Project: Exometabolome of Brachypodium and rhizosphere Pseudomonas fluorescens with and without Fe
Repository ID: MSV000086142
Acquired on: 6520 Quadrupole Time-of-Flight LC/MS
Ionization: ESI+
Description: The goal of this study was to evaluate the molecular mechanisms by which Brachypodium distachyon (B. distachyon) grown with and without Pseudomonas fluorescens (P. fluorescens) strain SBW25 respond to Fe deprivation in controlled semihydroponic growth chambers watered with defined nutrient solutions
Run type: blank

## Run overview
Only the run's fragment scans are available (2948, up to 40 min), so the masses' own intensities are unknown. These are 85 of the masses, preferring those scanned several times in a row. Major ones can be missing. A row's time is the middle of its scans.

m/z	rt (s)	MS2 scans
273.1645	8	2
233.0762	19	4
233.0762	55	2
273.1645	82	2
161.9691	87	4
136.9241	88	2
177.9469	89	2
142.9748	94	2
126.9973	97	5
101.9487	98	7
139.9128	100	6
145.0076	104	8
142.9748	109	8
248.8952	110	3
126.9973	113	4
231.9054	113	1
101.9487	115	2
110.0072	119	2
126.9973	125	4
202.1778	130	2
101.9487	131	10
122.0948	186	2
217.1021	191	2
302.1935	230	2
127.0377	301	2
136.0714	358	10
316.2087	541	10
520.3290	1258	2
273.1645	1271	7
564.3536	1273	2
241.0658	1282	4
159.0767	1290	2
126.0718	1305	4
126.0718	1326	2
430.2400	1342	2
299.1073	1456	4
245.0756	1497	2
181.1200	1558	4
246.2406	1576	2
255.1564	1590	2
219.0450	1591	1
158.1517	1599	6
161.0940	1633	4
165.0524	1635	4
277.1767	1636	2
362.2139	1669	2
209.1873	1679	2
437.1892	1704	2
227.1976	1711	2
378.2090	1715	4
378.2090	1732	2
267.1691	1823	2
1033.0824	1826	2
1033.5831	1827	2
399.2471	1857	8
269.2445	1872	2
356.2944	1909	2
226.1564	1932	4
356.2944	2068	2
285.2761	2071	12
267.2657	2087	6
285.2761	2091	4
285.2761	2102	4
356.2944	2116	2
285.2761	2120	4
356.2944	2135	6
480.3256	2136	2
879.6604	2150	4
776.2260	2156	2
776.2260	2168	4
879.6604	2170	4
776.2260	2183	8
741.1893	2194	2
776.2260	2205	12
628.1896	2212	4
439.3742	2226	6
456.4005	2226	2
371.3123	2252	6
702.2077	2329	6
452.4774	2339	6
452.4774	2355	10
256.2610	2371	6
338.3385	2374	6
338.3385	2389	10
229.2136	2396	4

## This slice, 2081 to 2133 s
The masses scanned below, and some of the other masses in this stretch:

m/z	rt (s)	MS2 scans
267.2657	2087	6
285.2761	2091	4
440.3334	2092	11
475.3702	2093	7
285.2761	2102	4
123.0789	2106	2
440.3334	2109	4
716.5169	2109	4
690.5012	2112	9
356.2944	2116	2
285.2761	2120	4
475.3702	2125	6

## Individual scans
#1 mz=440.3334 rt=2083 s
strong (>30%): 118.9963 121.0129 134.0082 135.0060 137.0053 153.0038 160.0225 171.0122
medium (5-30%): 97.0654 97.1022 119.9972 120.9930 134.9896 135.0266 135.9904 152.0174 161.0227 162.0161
Not annotated.

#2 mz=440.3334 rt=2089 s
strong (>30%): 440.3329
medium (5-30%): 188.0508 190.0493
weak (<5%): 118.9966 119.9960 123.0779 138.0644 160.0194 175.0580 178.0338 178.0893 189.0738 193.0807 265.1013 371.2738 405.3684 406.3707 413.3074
Tentative composition C25H46NO5+.

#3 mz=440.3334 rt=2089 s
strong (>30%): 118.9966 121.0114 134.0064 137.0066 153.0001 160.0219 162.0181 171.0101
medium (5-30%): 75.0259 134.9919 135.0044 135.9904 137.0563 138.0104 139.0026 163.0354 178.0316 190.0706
Tentative composition C25H46NO5+. This spectrum alone may not be enough to confirm it.

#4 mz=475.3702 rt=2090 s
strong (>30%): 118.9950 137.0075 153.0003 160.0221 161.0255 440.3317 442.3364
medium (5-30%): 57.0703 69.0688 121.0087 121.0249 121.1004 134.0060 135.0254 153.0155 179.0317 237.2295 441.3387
Losses from the precursor: H2O + NH3 to 440.3317. Low-mass fragments fit 121.1004 C9H13+, 69.0688 C5H9+, 57.0703 C4H9+.

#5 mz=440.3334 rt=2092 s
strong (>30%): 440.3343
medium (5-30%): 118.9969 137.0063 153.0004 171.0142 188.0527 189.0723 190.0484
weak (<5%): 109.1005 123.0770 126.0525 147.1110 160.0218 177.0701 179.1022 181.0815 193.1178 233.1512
Tentative composition C25H46NO5+. This scan alone may not settle the call.

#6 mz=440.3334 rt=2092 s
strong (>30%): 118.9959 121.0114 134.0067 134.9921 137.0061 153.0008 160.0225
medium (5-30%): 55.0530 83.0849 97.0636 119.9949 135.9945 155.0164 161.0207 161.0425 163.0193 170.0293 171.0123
Tentative composition C25H46NO5+. This scan alone may not settle the call. (p = 0.70).
Peaks:
161.0425: C6H9O5+
160.0225: C5H6NO5+
134.0067: C3H4NO5+
121.0114: C3H5O5+
118.9959: C3H3O5+
97.0636: C6H9O+
83.0849: C6H11+
55.0530: C4H7+

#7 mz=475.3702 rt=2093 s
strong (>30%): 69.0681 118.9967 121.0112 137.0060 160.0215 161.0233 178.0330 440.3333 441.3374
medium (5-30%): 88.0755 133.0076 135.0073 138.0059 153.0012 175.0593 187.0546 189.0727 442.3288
Losses from the precursor: H2O + NH3 to 440.3333. Low-mass fragments fit 88.0755 C4H10NO+.

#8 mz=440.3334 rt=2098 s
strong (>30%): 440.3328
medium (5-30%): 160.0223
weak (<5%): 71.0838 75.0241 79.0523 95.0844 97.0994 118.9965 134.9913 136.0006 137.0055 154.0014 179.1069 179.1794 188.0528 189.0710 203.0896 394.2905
Tentative composition C25H46NO5+. This scan alone may not settle the call.

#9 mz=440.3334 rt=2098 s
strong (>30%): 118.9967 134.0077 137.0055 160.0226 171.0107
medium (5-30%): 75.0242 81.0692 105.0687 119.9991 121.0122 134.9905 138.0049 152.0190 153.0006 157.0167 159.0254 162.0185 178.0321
Tentative composition C25H46NO5+. This scan alone may not settle the call. (p = 0.70).
Peaks:
160.0226: C5H6NO5+
134.0077: C3H4NO5+
121.0122: C3H5O5+
118.9967: C3H3O5+
105.0687: C8H9+
81.0692: C6H9+

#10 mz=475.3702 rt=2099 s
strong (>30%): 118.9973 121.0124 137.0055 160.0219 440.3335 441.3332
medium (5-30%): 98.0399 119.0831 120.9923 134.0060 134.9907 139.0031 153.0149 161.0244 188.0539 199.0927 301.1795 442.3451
Losses from the precursor: H2O + NH3 to 440.3335.

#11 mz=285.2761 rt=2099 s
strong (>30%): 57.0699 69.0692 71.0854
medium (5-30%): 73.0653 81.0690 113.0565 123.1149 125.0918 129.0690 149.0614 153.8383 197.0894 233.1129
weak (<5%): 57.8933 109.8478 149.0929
Likely formula C18H36O2 ([M+H]+, ion C18H37O2+). (p = 0.84). Class: Fatty Acyls.
Candidates for C18H36O2 [M+H]+, with the chance of each:
stearic acid, CCCCCCCCCCCCCCCCCC(=O)O: 0.17
Butyl myristate, CCCCCCCCCCCCCC(=O)OCCCC: 0.07
ethyl hexadecanoate, CCCCCCCCCCCCCCCC(=O)OCC: 0.04
other: 0.72
Peaks:
123.1149: C9H15+
81.0690: C6H9+
71.0854: C5H11+
69.0692: C5H9+
57.0699: C4H9+

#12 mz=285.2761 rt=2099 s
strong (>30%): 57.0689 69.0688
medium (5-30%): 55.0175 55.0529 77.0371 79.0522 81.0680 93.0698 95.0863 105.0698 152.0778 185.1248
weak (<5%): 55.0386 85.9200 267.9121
Likely stearic acid, CCCCCCCCCCCCCCCCCC(=O)O or a close isomer (C18H36O2, [M+H]+). (p = 0.85). Class: Fatty Acyls.
Peaks:
93.0698: C7H9+
69.0688: C5H9+
57.0689: C4H9+
55.0529: C4H7+
55.0175: C3H3O+

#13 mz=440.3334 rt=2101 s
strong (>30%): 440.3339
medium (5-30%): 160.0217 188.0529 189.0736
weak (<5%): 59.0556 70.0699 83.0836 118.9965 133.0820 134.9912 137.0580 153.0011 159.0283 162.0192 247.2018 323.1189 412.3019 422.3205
Tentative composition C25H46NO5+.

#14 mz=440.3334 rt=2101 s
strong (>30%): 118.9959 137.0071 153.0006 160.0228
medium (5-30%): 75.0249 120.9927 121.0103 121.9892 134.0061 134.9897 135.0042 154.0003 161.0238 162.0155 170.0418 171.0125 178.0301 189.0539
Tentative composition C25H46NO5+. This scan alone may not settle the call. Some main peaks are unassigned, so the spectrum may be mixed.

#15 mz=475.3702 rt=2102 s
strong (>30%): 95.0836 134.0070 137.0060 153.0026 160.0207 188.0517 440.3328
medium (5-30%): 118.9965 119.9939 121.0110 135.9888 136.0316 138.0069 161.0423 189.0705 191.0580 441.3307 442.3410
Losses from the precursor: H2O + NH3 to 440.3328.

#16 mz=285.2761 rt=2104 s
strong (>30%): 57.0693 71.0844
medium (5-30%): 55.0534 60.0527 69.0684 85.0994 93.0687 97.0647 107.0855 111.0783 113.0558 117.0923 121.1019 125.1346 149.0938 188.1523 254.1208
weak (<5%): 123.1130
Likely formula C18H36O2 ([M+H]+, ion C18H37O2+). (p = 0.85). Class: Fatty Acyls.
Candidates for C18H36O2 [M+H]+, with the chance of each:
stearic acid, CCCCCCCCCCCCCCCCCC(=O)O: 0.44
ethyl hexadecanoate, CCCCCCCCCCCCCCCC(=O)OCC: 0.04
other: 0.52
Peaks:
107.0855: C8H11+
97.0647: C6H9O+
93.0687: C7H9+
85.0994: C6H13+
71.0844: C5H11+
69.0684: C5H9+
57.0693: C4H9+
55.0534: C4H7+

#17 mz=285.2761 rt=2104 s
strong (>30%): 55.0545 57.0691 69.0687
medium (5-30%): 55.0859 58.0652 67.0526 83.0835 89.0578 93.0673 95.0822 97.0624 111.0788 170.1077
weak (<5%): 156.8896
Likely formula C18H36O2 ([M+H]+, ion C18H37O2+). (p = 0.80).
Candidates for C18H36O2 [M+H]+, with the chance of each:
stearic acid, CCCCCCCCCCCCCCCCCC(=O)O: 0.17
other: 0.83
Peaks:
111.0788: C7H11O+
69.0687: C5H9+
67.0526: C5H7+
57.0691: C4H9+
55.0545: C4H7+

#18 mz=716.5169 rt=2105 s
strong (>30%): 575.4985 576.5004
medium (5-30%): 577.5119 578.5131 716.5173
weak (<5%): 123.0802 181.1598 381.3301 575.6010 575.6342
Level 3: PE 34:2 | C39H74NO8P | [M+H]+.
Peaks:
716.5173: precursor
577.5119: C37H69O4+
575.4985: C37H67O4+

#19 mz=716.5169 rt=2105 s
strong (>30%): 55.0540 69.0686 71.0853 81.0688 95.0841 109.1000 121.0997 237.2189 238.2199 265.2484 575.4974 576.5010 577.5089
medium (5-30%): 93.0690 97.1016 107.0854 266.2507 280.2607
phosphatidylethanolamine; PE 34:2; C39H74NO8P; [M+H]+. Sum composition; the individual chains are not resolved.
Peaks:
575.4974: C37H67O4+
280.2607: C18H34NO+
237.2189: C16H29O+
121.0997: C9H13+
109.1000: C8H13+
107.0854: C8H11+
95.0841: C7H11+
93.0690: C7H9+
81.0688: C6H9+
71.0853: C5H11+
69.0686: C5H9+
55.0540: C4H7+

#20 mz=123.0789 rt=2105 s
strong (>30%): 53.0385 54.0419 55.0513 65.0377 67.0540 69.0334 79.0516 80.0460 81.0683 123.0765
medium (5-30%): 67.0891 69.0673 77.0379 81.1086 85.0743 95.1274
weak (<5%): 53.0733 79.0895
Losses from the precursor: C2H2O to 81.0683, C2H6O to 77.0379. Low-mass fragments fit 77.0379 C6H5+, 69.0334 C4H5O+, 67.0540 C5H7+, 65.0377 C5H5+, 53.0385 C4H5+.

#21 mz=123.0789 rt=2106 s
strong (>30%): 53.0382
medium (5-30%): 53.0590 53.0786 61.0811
Tentative composition C8H11O+. This scan alone may not settle the call. (p = 0.73).
Peaks:
53.0382: C4H5+ (loss of C4H6O)

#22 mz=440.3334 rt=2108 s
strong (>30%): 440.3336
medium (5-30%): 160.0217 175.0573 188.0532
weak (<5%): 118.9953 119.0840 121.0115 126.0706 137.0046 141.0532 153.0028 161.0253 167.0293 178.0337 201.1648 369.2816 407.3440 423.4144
Tentative composition C25H46NO5+. This scan alone may not settle the call.

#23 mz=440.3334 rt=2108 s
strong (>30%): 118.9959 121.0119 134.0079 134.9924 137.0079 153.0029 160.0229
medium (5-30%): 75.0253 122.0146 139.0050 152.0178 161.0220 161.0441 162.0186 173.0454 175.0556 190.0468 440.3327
Tentative composition C25H46NO5+. This scan alone may not settle the call.

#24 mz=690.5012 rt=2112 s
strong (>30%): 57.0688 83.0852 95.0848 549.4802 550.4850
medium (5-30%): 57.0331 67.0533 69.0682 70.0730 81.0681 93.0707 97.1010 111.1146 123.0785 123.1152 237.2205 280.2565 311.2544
[M+H]+ of PE 32:1, C37H72NO8P (rule-based lipid annotation). Only the total of carbons and double bonds is known.
Peaks:
549.4802: C35H65O4+
311.2544: C19H35O3+
237.2205: C16H29O+
123.1152: C9H15+
123.0785: C8H11O+
97.1010: C7H13+
95.0848: C7H11+
83.0852: C6H11+
67.0533: C5H7+
57.0688: C4H9+
57.0331: C3H5O+

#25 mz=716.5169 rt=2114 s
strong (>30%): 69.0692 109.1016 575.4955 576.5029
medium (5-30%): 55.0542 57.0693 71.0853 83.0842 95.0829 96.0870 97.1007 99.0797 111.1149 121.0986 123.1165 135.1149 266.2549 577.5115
Fragments are those of a phosphatidylethanolamine. Mass fits PE 34:2, C39H74NO8P, as [M+H]+. Only the total of carbons and double bonds is known.
Peaks:
577.5115: C37H69O4+
576.5029: C33H71NO4P+
575.4955: C37H67O4+
135.1149: C10H15+
123.1165: C9H15+
111.1149: C8H15+
99.0797: C6H11O+
97.1007: C7H13+
83.0842: C6H11+
71.0853: C5H11+
69.0692: C5H9+
57.0693: C4H9+
55.0542: C4H7+

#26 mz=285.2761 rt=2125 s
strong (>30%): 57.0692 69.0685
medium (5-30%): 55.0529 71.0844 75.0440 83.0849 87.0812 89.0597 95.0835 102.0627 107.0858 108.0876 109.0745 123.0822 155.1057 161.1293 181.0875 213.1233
Composition C18H37O2+; not identified further. (p = 1.00).
Candidates for C18H36O2 [M+H]+, with the chance of each:
stearic acid, CCCCCCCCCCCCCCCCCC(=O)O: 0.09
other: 0.91
Peaks:
83.0849: C6H11+
75.0440: C3H7O2+
71.0844: C5H11+
69.0685: C5H9+
57.0692: C4H9+
55.0529: C4H7+

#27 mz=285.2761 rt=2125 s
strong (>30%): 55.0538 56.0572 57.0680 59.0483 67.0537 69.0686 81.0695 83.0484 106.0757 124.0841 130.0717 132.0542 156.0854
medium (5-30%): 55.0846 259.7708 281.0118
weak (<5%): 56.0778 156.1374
Composition C18H37O2+; not identified further. (p = 0.98).
Candidates for C18H36O2 [M+H]+, with the chance of each:
stearic acid, CCCCCCCCCCCCCCCCCC(=O)O: 0.25
other: 0.75
Peaks:
83.0484: C5H7O+
81.0695: C6H9+
69.0686: C5H9+
67.0537: C5H7+
59.0483: C3H7O+
55.0538: C4H7+

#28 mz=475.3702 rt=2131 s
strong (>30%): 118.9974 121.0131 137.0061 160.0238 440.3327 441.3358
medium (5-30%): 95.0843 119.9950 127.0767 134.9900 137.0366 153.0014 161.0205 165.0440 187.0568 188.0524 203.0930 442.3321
Losses from the precursor: H2O + NH3 to 440.3327. Low-mass fragments fit 95.0843 C7H11+.

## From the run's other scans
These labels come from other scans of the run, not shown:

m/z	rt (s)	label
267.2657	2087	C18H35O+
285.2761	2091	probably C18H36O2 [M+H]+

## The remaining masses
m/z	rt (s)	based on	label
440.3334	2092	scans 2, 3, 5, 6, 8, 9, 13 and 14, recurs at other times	tentatively C25H46NO5+ (perhaps background, or a peak's tail)
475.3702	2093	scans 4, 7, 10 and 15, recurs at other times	unknown (perhaps background, or a peak's tail)
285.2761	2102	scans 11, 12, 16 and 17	likely stearic acid or an isomer, C18H36O2 [M+H]+
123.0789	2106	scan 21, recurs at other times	tentatively C8H11O+ (perhaps background, or a peak's tail)
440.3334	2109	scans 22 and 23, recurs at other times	tentatively C25H46NO5+ (perhaps background, or a peak's tail)
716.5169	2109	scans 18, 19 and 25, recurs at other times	PE 34:2, C39H74NO8P [M+H]+ (perhaps background, or a peak's tail)
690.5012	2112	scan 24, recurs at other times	PE 32:1, C37H72NO8P [M+H]+ (perhaps background, or a peak's tail)
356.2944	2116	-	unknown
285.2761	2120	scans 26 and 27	C18H37O2+
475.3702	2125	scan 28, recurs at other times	unknown (perhaps background, or a peak's tail)